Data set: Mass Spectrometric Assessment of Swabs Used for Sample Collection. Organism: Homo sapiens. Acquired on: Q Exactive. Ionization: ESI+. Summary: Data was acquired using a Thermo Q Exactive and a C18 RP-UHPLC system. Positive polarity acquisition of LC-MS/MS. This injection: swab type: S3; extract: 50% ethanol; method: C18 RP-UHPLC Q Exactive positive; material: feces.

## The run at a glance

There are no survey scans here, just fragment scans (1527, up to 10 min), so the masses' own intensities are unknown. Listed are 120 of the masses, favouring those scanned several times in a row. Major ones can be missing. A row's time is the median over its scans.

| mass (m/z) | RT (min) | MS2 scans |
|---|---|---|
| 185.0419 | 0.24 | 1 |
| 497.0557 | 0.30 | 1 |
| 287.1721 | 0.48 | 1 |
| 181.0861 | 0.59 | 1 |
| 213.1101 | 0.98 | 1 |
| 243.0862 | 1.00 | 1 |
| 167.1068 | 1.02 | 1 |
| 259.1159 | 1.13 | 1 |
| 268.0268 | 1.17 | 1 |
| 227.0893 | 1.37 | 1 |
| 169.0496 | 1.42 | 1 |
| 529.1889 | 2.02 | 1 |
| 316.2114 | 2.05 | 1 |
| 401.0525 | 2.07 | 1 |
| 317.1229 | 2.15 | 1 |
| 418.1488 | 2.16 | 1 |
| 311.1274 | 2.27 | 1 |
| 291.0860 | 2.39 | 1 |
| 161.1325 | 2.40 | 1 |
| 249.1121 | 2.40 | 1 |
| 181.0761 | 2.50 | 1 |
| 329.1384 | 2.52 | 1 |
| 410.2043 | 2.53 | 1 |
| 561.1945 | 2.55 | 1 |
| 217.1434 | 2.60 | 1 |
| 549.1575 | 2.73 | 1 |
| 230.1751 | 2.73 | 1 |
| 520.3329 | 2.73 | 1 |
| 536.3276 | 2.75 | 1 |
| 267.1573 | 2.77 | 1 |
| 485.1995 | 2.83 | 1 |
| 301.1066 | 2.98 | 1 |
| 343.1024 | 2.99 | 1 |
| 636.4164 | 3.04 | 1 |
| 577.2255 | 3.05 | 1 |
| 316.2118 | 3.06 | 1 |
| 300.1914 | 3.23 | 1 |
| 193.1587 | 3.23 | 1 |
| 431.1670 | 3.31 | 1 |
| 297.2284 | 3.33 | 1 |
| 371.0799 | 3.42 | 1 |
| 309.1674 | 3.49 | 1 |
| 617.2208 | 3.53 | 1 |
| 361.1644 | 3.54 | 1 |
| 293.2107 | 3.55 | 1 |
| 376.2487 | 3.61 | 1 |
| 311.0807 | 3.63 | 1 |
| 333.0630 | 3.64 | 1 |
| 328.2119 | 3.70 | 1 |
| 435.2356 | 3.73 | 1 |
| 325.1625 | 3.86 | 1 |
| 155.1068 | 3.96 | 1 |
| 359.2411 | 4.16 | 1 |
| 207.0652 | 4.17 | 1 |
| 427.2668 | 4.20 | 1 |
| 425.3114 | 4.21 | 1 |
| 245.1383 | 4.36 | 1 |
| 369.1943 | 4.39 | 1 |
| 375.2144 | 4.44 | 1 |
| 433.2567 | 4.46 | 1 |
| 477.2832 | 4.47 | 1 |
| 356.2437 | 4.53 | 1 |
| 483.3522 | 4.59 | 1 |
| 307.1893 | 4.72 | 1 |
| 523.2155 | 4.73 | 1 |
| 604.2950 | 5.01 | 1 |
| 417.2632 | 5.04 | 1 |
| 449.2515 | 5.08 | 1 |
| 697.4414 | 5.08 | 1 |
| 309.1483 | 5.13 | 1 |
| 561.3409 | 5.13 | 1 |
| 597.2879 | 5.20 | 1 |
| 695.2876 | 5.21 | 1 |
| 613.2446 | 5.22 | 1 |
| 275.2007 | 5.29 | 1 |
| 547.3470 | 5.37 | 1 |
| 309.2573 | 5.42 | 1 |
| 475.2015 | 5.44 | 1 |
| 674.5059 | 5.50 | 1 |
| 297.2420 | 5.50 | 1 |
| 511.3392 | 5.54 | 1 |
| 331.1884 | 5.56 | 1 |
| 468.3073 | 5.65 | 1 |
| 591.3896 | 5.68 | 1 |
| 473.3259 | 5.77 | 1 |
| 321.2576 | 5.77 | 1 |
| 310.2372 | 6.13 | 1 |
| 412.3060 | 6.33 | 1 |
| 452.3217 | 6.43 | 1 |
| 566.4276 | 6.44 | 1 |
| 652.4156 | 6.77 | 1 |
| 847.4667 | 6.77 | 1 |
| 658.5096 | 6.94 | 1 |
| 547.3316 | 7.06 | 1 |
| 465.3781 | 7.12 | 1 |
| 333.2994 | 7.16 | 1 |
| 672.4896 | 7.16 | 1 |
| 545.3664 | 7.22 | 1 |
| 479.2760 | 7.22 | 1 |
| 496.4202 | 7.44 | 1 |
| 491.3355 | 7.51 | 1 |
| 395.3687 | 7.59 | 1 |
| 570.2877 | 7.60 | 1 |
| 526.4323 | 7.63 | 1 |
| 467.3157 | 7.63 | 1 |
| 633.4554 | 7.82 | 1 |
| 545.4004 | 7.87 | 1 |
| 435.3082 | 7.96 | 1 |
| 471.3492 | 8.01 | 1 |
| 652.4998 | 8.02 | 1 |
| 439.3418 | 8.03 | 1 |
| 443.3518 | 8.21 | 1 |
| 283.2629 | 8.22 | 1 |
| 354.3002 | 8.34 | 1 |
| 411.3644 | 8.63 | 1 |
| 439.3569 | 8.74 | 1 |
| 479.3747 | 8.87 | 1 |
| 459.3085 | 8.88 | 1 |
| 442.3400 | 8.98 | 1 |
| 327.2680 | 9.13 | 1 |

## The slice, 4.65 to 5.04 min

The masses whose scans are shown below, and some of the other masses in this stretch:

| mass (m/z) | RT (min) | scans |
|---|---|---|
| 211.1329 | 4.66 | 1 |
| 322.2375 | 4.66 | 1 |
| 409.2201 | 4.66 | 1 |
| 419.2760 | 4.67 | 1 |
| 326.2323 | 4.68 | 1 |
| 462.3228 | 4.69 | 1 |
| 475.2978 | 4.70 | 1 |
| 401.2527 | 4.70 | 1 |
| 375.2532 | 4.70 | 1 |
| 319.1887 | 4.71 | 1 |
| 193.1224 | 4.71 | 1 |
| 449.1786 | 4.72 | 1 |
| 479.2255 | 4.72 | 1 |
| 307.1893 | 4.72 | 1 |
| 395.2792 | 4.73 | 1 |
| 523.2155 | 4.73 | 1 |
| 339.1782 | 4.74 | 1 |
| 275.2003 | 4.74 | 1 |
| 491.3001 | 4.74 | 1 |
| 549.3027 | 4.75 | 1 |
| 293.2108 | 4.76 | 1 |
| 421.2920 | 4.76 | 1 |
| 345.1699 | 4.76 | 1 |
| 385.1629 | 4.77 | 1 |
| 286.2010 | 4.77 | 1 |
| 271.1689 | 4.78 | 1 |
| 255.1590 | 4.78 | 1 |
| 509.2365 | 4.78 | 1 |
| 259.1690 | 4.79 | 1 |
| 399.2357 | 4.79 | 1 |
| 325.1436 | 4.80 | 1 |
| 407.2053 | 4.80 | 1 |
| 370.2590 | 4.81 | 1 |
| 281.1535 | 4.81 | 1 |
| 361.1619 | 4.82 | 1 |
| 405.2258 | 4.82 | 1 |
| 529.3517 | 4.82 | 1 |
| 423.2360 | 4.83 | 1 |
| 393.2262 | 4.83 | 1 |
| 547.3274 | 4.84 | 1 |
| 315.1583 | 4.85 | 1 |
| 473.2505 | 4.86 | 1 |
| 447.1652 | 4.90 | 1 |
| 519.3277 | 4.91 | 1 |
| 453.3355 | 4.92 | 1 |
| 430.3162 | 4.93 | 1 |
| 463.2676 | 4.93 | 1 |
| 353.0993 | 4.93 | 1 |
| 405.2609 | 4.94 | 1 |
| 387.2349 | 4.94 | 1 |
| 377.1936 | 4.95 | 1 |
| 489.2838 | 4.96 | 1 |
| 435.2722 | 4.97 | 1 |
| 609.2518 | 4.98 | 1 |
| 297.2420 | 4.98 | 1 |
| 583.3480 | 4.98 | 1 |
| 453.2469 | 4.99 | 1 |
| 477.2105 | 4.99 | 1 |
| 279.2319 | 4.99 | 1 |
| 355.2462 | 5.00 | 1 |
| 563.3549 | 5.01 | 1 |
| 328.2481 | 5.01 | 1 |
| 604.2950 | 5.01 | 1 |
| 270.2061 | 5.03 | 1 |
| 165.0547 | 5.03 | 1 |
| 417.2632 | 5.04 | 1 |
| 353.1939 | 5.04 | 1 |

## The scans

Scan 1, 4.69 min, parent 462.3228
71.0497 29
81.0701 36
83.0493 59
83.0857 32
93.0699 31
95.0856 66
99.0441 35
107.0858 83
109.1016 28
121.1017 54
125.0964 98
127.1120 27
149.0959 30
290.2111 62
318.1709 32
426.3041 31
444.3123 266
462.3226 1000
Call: Precursor loses H2O to 444.3123. Ranked ion formulas (unconfirmed): C27H44NO5+, score 0.79. If C27H44NO5+: peaks explained: 444.3123 C27H42NO4+, 318.1709 C18H24NO4+, 290.2111 C18H28NO2+, 149.0959 C10H13O+, 127.1120 C8H15O+, 125.0964 C8H13O+, 121.1017 C9H13+, 109.1016 C8H13+, 107.0858 C8H11+, 99.0441 C5H7O2+, 95.0856 C7H11+, 93.0699 C7H9+, 83.0857 C6H11+, 83.0493 C5H7O+, 81.0701 C6H9+, 71.0497 C4H7O+. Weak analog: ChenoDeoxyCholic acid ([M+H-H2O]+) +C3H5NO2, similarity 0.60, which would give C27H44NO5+.

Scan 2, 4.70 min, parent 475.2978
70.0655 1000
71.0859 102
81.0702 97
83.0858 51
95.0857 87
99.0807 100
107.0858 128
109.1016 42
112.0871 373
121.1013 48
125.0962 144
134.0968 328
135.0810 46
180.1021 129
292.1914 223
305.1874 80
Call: Fragments with one fitting formula: 134.0968 C9H12N+, 125.0962 C8H13O+, 112.0871 C5H10N3+, 107.0858 C8H11+, 99.0807 C6H11O+, 95.0857 C7H11+, 83.0858 C6H11+, 81.0702 C6H9+, 71.0859 C5H11+, 70.0655 C4H8N+. Possible markers: 70.0655 (proline immonium).

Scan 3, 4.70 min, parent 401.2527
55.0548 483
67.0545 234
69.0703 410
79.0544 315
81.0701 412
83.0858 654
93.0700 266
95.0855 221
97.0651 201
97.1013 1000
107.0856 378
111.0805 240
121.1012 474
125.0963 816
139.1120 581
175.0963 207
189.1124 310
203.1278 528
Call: Ion C21H37O7+, likely [M+H]+ of C21H36O7; structure open. (p = 0.77).
Peak formulas, by exact mass:
- 203.1278 = C10H19O4+
- 189.1124 = C9H17O4+
- 175.0963 = C8H15O4+
- 139.1120 = C9H15O+
- 125.0963 = C8H13O+
- 121.1012 = C9H13+
- 111.0805 = C7H11O+
- 107.0856 = C8H11+
- 97.1013 = C7H13+
- 97.0651 = C6H9O+
- 95.0855 = C7H11+
- 93.0700 = C7H9+
- 83.0858 = C6H11+
- 81.0701 = C6H9+
- 79.0544 = C6H7+
- 69.0703 = C5H9+
- 67.0545 = C5H7+
- 55.0548 = C4H7+
Ranked candidates for C21H36O7 [M+H]+:
- Bonactin, CCC(O)CC1CCC(C(C)C(=O)OC(C)CC2CCC(C(C)C(=O)O)O2)O1, p=0.10
- none of these, p=0.90

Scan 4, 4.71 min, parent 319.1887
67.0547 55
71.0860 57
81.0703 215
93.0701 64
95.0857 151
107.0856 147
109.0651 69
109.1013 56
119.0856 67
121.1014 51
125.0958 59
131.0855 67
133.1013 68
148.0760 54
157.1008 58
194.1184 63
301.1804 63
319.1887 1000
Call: Ion formula probably C17H28NaO4+. This ion alone may not settle the call. (p = 0.74).
Peak formulas, by exact mass:
- 319.1887 = C17H28NaO4+ (precursor)
- 157.1008 = C12H13+
- 133.1013 = C10H13+
- 131.0855 = C10H11+
- 125.0958 = C8H13O+
- 121.1014 = C9H13+
- 119.0856 = C9H11+
- 109.1013 = C8H13+
- 109.0651 = C7H9O+
- 107.0856 = C8H11+
- 95.0857 = C7H11+
- 93.0701 = C7H9+
- 81.0703 = C6H9+
- 71.0860 = C5H11+
- 67.0547 = C5H7+

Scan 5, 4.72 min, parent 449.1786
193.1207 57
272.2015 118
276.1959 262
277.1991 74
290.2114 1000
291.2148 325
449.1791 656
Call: Ion formula probably C21H30NaO9+. This scan alone may not settle the call.

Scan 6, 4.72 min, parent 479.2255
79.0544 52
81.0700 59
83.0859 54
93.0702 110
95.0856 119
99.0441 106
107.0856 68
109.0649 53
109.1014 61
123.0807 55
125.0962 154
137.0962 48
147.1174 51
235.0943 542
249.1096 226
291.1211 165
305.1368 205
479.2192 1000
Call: Fragments with one fitting formula: 147.1174 C11H15+, 137.0962 C9H13O+, 125.0962 C8H13O+, 123.0807 C8H11O+, 109.1014 C8H13+, 109.0649 C7H9O+, 107.0856 C8H11+, 99.0441 C5H7O2+, 95.0856 C7H11+, 93.0702 C7H9+, 83.0859 C6H11+, 81.0700 C6H9+, 79.0544 C6H7+. Ranked ion formulas (unconfirmed): C23H36NaO9+, score 0.26.

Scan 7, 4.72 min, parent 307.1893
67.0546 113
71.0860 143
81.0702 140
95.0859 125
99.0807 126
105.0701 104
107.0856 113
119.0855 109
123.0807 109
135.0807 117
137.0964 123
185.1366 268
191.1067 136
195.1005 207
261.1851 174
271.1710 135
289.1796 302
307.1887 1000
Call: Precursor loses H2O to 289.1796, CH2O2 to 261.1851. Fragments with one fitting formula: 137.0964 C9H13O+, 135.0807 C9H11O+, 123.0807 C8H11O+, 119.0855 C9H11+, 107.0856 C8H11+, 105.0701 C8H9+, 99.0807 C6H11O+, 95.0859 C7H11+, 81.0702 C6H9+, 71.0860 C5H11+, 67.0546 C5H7+.

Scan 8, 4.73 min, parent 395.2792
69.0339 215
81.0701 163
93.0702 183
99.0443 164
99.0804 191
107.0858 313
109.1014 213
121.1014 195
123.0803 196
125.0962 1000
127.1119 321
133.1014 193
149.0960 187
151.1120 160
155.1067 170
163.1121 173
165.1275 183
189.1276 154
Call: Composition C23H39O5+; not identified further. This scan alone may not settle the call. (p = 0.96).
Peak formulas, by exact mass:
- 189.1276 = C13H17O+
- 165.1275 = C11H17O+
- 163.1121 = C11H15O+
- 155.1067 = C9H15O2+
- 151.1120 = C10H15O+
- 149.0960 = C10H13O+
- 133.1014 = C10H13+
- 127.1119 = C8H15O+
- 125.0962 = C8H13O+
- 123.0803 = C8H11O+
- 121.1014 = C9H13+
- 109.1014 = C8H13+
- 107.0858 = C8H11+
- 99.0804 = C6H11O+
- 99.0443 = C5H7O2+
- 93.0702 = C7H9+
- 81.0701 = C6H9+
- 69.0339 = C4H5O+

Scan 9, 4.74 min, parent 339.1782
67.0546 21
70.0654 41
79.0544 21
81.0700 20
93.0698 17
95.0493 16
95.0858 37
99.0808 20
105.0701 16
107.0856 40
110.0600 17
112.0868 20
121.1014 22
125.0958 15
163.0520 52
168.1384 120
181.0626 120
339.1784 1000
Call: Fragments with one fitting formula: 168.1384 C10H18NO+, 121.1014 C9H13+, 112.0868 C5H10N3+, 110.0600 C6H8NO+, 107.0856 C8H11+, 105.0701 C8H9+, 99.0808 C6H11O+, 95.0858 C7H11+, 95.0493 C6H7O+, 93.0698 C7H9+, 81.0700 C6H9+, 79.0544 C6H7+, 70.0654 C4H8N+, 67.0546 C5H7+. Possible markers: 70.0654 (proline immonium). Ranked ion formulas (unconfirmed): C12H28N4O5P+, score 0.10.

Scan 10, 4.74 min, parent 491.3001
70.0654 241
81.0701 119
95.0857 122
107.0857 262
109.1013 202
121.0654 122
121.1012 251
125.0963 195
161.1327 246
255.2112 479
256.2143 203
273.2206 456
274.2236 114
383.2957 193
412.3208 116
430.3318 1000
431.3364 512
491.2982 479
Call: Fragments with one fitting formula: 161.1327 C12H17+, 125.0963 C8H13O+, 121.1012 C9H13+, 121.0654 C8H9O+, 109.1013 C8H13+, 107.0857 C8H11+, 95.0857 C7H11+, 81.0701 C6H9+, 70.0654 C4H8N+. Possible markers: 70.0654 (proline immonium).

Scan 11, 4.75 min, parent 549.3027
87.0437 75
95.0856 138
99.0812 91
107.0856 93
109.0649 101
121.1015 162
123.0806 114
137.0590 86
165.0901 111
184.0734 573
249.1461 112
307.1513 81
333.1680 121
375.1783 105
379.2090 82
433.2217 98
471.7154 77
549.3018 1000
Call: Fragments with one fitting formula: 123.0806 C8H11O+, 121.1015 C9H13+, 109.0649 C7H9O+, 107.0856 C8H11+, 99.0812 C6H11O+, 95.0856 C7H11+, 87.0437 C4H7O2+.

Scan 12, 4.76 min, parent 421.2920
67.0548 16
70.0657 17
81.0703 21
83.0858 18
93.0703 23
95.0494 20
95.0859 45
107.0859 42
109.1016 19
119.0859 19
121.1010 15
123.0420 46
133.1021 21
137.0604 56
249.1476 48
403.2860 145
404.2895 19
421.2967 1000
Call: Fragments with one fitting formula: 137.0604 C8H9O2+, 121.1010 C9H13+, 119.0859 C9H11+, 109.1016 C8H13+, 107.0859 C8H11+, 95.0859 C7H11+, 95.0494 C6H7O+, 93.0703 C7H9+, 83.0858 C6H11+, 81.0703 C6H9+, 70.0657 C4H8N+, 67.0548 C5H7+.

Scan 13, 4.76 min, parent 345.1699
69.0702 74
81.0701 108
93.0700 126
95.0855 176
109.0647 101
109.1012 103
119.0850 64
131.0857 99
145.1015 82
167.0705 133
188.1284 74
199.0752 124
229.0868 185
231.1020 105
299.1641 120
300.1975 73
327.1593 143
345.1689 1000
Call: Composition C20H25O5+; not identified further. (p = 1.00).
Peak formulas, by exact mass:
- 345.1689 = C20H25O5+ (precursor)
- 327.1593 = C20H23O4+ (loss of H2O)
- 299.1641 = C19H23O3+ (loss of CH2O2)
- 231.1020 = C14H15O3+
- 229.0868 = C14H13O3+
- 199.0752 = C13H11O2+
- 167.0705 = C9H11O3+
- 145.1015 = C11H13+
- 131.0857 = C10H11+
- 119.0850 = C9H11+
- 109.1012 = C8H13+
- 109.0647 = C7H9O+
- 95.0855 = C7H11+
- 93.0700 = C7H9+
- 81.0701 = C6H9+
- 69.0702 = C5H9+

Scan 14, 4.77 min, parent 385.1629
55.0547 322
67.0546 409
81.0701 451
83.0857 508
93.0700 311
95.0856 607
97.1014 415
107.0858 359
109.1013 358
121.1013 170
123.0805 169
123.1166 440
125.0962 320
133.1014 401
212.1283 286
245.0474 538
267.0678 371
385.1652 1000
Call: Fragments with one fitting formula: 133.1014 C10H13+, 125.0962 C8H13O+, 123.1166 C9H15+, 123.0805 C8H11O+, 121.1013 C9H13+, 109.1013 C8H13+, 107.0858 C8H11+, 97.1014 C7H13+, 95.0856 C7H11+, 93.0700 C7H9+, 83.0857 C6H11+, 81.0701 C6H9+, 67.0546 C5H7+, 55.0547 C4H7+.

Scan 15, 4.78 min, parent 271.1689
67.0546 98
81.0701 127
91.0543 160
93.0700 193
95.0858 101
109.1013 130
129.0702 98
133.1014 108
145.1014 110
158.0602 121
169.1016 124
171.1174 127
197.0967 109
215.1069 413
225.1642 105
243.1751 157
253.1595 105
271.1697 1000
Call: Composition C18H23O2+; not identified further. (p = 0.99).
Peak formulas, by exact mass:
- 271.1697 = C18H23O2+ (precursor)
- 253.1595 = C18H21O+ (loss of H2O)
- 243.1751 = C17H23O+ (loss of CO)
- 225.1642 = C17H21+ (loss of CH2O2)
- 215.1069 = C14H15O2+ (loss of C4H8)
- 197.0967 = C14H13O+ (loss of C4H10O)
- 171.1174 = C13H15+
- 169.1016 = C13H13+
- 145.1014 = C11H13+
- 133.1014 = C10H13+
- 129.0702 = C10H9+
- 109.1013 = C8H13+
- 95.0858 = C7H11+
- 93.0700 = C7H9+
- 91.0543 = C7H7+
- 81.0701 = C6H9+
- 67.0546 = C5H7+

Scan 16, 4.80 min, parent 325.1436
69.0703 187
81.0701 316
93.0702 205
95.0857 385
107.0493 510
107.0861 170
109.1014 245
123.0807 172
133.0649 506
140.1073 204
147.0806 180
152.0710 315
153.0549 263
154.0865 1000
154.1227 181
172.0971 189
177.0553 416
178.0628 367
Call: Ion formula probably C20H21O4+. This scan alone may not settle the call. (p = 0.79).
Peak formulas, by exact mass:
- 178.0628 = C10H10O3+•
- 177.0553 = C10H9O3+
- 153.0549 = C8H9O3+
- 147.0806 = C10H11O+
- 133.0649 = C9H9O+
- 123.0807 = C8H11O+
- 109.1014 = C8H13+
- 107.0861 = C8H11+
- 107.0493 = C7H7O+
- 95.0857 = C7H11+
- 93.0702 = C7H9+
- 81.0701 = C6H9+
- 69.0703 = C5H9+

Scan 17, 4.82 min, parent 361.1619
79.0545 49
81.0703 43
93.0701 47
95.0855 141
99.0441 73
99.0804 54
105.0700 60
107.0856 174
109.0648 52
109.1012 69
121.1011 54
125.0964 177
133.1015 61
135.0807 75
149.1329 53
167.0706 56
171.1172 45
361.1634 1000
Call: Ion C18H26NaO6+, likely [M+Na]+ of C18H26O6; structure open. (p = 0.92).
Peak formulas, by exact mass:
- 361.1634 = C18H26NaO6+ (precursor)
- 171.1172 = C13H15+
- 167.0706 = C9H11O3+
- 149.1329 = C11H17+
- 135.0807 = C9H11O+
- 133.1015 = C10H13+
- 125.0964 = C8H13O+
- 121.1011 = C9H13+
- 109.1012 = C8H13+
- 109.0648 = C7H9O+
- 107.0856 = C8H11+
- 105.0700 = C8H9+
- 99.0804 = C6H11O+
- 99.0441 = C5H7O2+
- 95.0855 = C7H11+
- 93.0701 = C7H9+
- 81.0703 = C6H9+
- 79.0545 = C6H7+

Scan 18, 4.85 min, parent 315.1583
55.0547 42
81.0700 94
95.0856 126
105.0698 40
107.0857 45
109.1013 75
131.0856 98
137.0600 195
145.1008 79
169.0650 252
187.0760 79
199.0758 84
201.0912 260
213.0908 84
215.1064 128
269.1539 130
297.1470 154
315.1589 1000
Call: Composition C19H23O4+; not identified further. (p = 0.97).
Peak formulas, by exact mass:
- 315.1589 = C19H23O4+ (precursor)
- 269.1539 = C18H21O2+ (loss of CH2O2)
- 215.1064 = C14H15O2+
- 213.0908 = C14H13O2+
- 201.0912 = C13H13O2+
- 199.0758 = C13H11O2+
- 187.0760 = C12H11O2+
- 169.0650 = C12H9O+
- 145.1008 = C11H13+
- 137.0600 = C8H9O2+
- 131.0856 = C10H11+
- 109.1013 = C8H13+
- 107.0857 = C8H11+
- 105.0698 = C8H9+
- 95.0856 = C7H11+
- 81.0700 = C6H9+
- 55.0547 = C4H7+

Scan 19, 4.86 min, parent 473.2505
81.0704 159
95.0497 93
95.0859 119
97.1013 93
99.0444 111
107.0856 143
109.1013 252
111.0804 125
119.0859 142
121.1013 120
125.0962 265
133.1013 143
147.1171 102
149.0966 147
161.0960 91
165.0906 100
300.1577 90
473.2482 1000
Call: Fragments with one fitting formula: 149.0966 C10H13O+, 147.1171 C11H15+, 133.1013 C10H13+, 125.0962 C8H13O+, 121.1013 C9H13+, 119.0859 C9H11+, 111.0804 C7H11O+, 109.1013 C8H13+, 107.0856 C8H11+, 99.0444 C5H7O2+, 97.1013 C7H13+, 95.0859 C7H11+, 95.0497 C6H7O+, 81.0704 C6H9+. Ranked ion formulas (unconfirmed): C22H37N2O9+, score 0.08.

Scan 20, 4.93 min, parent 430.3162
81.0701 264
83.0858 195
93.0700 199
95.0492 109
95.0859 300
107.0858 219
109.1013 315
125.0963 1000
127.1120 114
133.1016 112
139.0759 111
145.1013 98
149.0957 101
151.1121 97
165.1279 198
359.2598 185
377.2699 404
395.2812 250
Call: Ion C23H44NO6+, likely [M+NH4]+ of C23H40O6; structure open. (p = 0.94).
Peak formulas, by exact mass:
- 395.2812 = C23H39O5+ (loss of H2O + NH3)
- 377.2699 = C23H37O4+ (loss of 2 H2O + NH3)
- 359.2598 = C23H35O3+
- 165.1279 = C11H17O+
- 151.1121 = C10H15O+
- 149.0957 = C10H13O+
- 145.1013 = C11H13+
- 139.0759 = C8H11O2+
- 133.1016 = C10H13+
- 127.1120 = C8H15O+
- 125.0963 = C8H13O+
- 109.1013 = C8H13+
- 107.0858 = C8H11+
- 95.0859 = C7H11+
- 95.0492 = C6H7O+
- 93.0700 = C7H9+
- 83.0858 = C6H11+
- 81.0701 = C6H9+

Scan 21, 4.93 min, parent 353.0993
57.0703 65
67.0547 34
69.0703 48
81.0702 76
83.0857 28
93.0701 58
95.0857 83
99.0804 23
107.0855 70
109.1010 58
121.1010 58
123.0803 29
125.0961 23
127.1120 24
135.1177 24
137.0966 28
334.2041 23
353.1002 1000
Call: Fragments with one fitting formula: 137.0966 C9H13O+, 135.1177 C10H15+, 127.1120 C8H15O+, 125.0961 C8H13O+, 121.1010 C9H13+, 109.1010 C8H13+, 107.0855 C8H11+, 99.0804 C6H11O+, 95.0857 C7H11+, 93.0701 C7H9+, 83.0857 C6H11+, 81.0702 C6H9+, 69.0703 C5H9+, 67.0547 C5H7+, 57.0703 C4H9+.

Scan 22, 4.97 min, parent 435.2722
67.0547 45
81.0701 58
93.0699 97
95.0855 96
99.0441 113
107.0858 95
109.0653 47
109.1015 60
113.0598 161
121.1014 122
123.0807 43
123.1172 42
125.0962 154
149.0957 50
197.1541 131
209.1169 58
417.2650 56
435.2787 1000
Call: Appears at about the same time as scan 20, and together they fit one molecule, C23H40O6, as [M+NH4]+ there and [M+Na]+ here. From this scan alone: Fragments with one fitting formula: 125.0962 C8H13O+, 123.1172 C9H15+, 123.0807 C8H11O+, 121.1014 C9H13+, 113.0598 C6H9O2+, 109.1015 C8H13+, 109.0653 C7H9O+, 107.0858 C8H11+, 99.0441 C5H7O2+, 95.0855 C7H11+, 93.0699 C7H9+, 81.0701 C6H9+, 67.0547 C5H7+.

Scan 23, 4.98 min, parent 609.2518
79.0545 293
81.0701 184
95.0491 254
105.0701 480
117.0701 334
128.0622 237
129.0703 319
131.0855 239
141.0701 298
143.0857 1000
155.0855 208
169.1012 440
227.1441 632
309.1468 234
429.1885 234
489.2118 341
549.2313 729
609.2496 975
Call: Ion C28H42NaO13+, likely [M+Na]+ of C28H42O13; structure open. (p = 0.84).
Peak formulas, by exact mass:
- 609.2496 = C28H42NaO13+ (precursor)
- 549.2313 = C26H38NaO11+ (loss of C2H4O2)
- 429.1885 = C22H30NaO7+
- 309.1468 = C18H22NaO3+
- 227.1441 = C16H19O+
- 169.1012 = C13H13+
- 155.0855 = C12H11+
- 143.0857 = C11H11+
- 141.0701 = C11H9+
- 131.0855 = C10H11+
- 129.0703 = C10H9+
- 128.0622 = C10H8+•
- 117.0701 = C9H9+
- 105.0701 = C8H9+
- 95.0491 = C6H7O+
- 81.0701 = C6H9+
- 79.0545 = C6H7+

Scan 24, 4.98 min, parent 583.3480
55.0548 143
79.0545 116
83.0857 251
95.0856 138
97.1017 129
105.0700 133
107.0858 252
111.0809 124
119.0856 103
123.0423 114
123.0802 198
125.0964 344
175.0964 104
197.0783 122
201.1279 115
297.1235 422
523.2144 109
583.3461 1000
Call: Fragments with one fitting formula: 125.0964 C8H13O+, 119.0856 C9H11+, 111.0809 C7H11O+, 107.0858 C8H11+, 105.0700 C8H9+, 97.1017 C7H13+, 95.0856 C7H11+, 83.0857 C6H11+, 79.0545 C6H7+, 55.0548 C4H7+.

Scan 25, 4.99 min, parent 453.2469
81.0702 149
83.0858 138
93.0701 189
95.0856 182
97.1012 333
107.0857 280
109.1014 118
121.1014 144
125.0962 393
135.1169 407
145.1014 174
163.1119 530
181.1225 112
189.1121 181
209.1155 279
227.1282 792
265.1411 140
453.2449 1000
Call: Ion formula probably C22H38NaO8+. This ion alone may not settle the call. (p = 0.88).
Peak formulas, by exact mass:
- 453.2449 = C22H38NaO8+ (precursor)
- 265.1411 = C13H22NaO4+
- 227.1282 = C12H19O4+
- 209.1155 = C10H18NaO3+
- 189.1121 = C9H17O4+
- 181.1225 = C11H17O2+
- 163.1119 = C11H15O+
- 145.1014 = C11H13+
- 135.1169 = C10H15+
- 125.0962 = C8H13O+
- 121.1014 = C9H13+
- 109.1014 = C8H13+
- 107.0857 = C8H11+
- 97.1012 = C7H13+
- 95.0856 = C7H11+
- 93.0701 = C7H9+
- 83.0858 = C6H11+
- 81.0702 = C6H9+

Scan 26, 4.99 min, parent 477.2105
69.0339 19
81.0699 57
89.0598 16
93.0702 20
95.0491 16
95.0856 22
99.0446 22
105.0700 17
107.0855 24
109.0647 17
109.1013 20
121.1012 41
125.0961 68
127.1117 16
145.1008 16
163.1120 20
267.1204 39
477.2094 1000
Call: Fragments with one fitting formula: 163.1120 C11H15O+, 145.1008 C11H13+, 127.1117 C8H15O+, 125.0961 C8H13O+, 121.1012 C9H13+, 109.1013 C8H13+, 109.0647 C7H9O+, 107.0855 C8H11+, 105.0700 C8H9+, 99.0446 C5H7O2+, 95.0856 C7H11+, 95.0491 C6H7O+, 93.0702 C7H9+, 89.0598 C4H9O2+, 81.0699 C6H9+, 69.0339 C4H5O+. Possible markers: 89.0598 (polyethylene glycol unit).

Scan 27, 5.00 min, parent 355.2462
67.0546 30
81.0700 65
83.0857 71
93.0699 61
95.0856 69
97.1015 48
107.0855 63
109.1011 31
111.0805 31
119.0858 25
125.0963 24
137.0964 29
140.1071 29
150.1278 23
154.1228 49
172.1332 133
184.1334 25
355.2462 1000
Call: Fragments with one fitting formula: 154.1228 C9H16NO+, 150.1278 C10H16N+, 140.1071 C8H14NO+, 137.0964 C9H13O+, 125.0963 C8H13O+, 119.0858 C9H11+, 111.0805 C7H11O+, 109.1011 C8H13+, 107.0855 C8H11+, 97.1015 C7H13+, 95.0856 C7H11+, 93.0699 C7H9+, 83.0857 C6H11+, 81.0700 C6H9+, 67.0546 C5H7+.

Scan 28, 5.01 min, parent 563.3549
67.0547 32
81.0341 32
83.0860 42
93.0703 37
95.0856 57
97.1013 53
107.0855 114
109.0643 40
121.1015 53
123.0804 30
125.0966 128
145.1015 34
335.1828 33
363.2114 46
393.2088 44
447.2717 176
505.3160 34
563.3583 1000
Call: Ion C30H52NaO8+, likely [M+Na]+ of C30H52O8; structure open. This scan alone may not settle the call. (p = 0.77).
Peak formulas, by exact mass:
- 563.3583 = C30H52NaO8+ (precursor)
- 447.2717 = C24H40NaO6+
- 335.1828 = C17H28NaO5+
- 145.1015 = C11H13+
- 125.0966 = C8H13O+
- 123.0804 = C8H11O+
- 121.1015 = C9H13+
- 109.0643 = C7H9O+
- 107.0855 = C8H11+
- 97.1013 = C7H13+
- 95.0856 = C7H11+
- 93.0703 = C7H9+
- 83.0860 = C6H11+
- 81.0341 = C5H5O+
- 67.0547 = C5H7+
Ranked candidates for C30H52O8 [M+Na]+:
- CC(C)(O)C=CCC(C)(O)C1CCC(C)(C2CCC(C3(C)CCC(C(C)(O)CC=CC(C)(C)OO)O3)O2)O1, p=0.17
- none of these, p=0.83

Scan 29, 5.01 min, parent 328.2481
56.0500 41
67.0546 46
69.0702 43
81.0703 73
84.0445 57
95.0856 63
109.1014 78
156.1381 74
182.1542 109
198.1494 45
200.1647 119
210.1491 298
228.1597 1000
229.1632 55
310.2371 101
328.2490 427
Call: Composition C18H34NO4+; not identified further. (p = 0.99).
Peak formulas, by exact mass:
- 328.2490 = C18H34NO4+ (precursor)
- 310.2371 = C18H32NO3+ (loss of H2O)
- 228.1597 = C12H22NO3+
- 210.1491 = C12H20NO2+
- 200.1647 = C11H22NO2+
- 198.1494 = C11H20NO2+
- 182.1542 = C11H20NO+
- 156.1381 = C9H18NO+
- 109.1014 = C8H13+
- 95.0856 = C7H11+
- 84.0445 = C4H6NO+
- 81.0703 = C6H9+
- 69.0702 = C5H9+
- 67.0546 = C5H7+
- 56.0500 = C3H6N+

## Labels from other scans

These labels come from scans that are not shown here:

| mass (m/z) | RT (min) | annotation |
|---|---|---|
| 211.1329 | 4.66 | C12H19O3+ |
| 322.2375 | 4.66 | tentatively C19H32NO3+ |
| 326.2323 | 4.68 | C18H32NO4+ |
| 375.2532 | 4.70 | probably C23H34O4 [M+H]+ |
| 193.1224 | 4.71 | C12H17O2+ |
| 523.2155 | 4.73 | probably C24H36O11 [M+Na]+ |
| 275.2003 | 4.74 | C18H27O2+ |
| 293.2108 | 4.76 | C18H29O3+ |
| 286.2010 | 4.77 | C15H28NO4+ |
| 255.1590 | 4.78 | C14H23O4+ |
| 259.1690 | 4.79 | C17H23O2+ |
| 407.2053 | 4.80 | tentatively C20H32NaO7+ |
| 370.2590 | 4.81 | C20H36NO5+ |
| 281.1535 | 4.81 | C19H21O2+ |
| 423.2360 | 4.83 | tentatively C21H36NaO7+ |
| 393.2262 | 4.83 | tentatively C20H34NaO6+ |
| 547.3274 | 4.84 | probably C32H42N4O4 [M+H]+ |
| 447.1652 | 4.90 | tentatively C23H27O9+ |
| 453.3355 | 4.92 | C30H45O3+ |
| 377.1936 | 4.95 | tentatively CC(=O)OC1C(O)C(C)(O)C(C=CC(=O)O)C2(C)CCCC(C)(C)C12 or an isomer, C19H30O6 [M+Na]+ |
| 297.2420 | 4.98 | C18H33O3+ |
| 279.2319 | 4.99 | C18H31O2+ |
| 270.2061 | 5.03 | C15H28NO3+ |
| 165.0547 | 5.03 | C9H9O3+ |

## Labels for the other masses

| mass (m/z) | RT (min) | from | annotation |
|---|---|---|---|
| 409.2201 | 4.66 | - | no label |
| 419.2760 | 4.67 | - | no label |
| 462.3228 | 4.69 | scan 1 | no label |
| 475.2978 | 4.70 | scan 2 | no label |
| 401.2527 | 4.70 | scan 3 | probably C21H36O7 [M+H]+ |
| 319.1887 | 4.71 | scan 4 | tentatively C17H28NaO4+ |
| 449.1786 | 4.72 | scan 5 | tentatively C21H30NaO9+ |
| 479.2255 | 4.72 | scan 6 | no label |
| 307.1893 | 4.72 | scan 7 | no label |
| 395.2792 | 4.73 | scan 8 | probably C23H39O5+ |
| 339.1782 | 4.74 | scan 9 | no label |
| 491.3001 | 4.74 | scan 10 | no label |
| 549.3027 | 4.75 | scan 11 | no label |
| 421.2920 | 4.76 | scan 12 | no label |
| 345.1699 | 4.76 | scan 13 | C20H25O5+ |
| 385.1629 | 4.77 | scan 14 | no label |
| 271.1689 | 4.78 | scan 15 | C18H23O2+ |
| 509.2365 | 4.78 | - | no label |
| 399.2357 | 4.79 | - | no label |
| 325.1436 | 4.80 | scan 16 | tentatively C20H21O4+ |
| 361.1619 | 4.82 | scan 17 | probably C18H26O6 [M+Na]+ |
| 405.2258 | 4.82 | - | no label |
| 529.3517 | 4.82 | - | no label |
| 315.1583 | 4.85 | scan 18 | C19H23O4+ |
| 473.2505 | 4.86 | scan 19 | no label |
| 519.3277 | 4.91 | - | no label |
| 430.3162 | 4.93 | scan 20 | probably C23H40O6 [M+NH4]+ |
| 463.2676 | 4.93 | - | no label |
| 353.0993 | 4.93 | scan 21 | no label |
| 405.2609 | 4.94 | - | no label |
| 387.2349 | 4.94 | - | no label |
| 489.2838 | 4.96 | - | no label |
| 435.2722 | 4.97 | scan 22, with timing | probably [M+Na]+ of the molecule that gives 430.3162 (C23H40O6) |
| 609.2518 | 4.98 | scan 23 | probably C28H42O13 [M+Na]+ |
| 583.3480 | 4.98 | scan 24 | no label |
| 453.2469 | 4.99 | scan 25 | tentatively C22H38NaO8+ |
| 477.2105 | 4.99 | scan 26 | no label |
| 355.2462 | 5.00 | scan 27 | no label |
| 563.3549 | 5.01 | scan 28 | probably C30H52O8 [M+Na]+ |
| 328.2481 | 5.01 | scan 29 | C18H34NO4+ |
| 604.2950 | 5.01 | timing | probably [M+NH4]+ of the molecule that gives 609.2518 (C28H42O13) |
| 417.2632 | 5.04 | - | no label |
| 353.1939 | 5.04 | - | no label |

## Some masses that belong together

- At 4.93 min, 2 masses probably come from one molecule, C23H40O6: 430.3162 [M+NH4]+ and 435.2722 [M+Na]+.
- At 4.98 min, 2 masses probably come from one molecule, C28H42O13: 609.2518 [M+Na]+ and 604.2950 [M+NH4]+.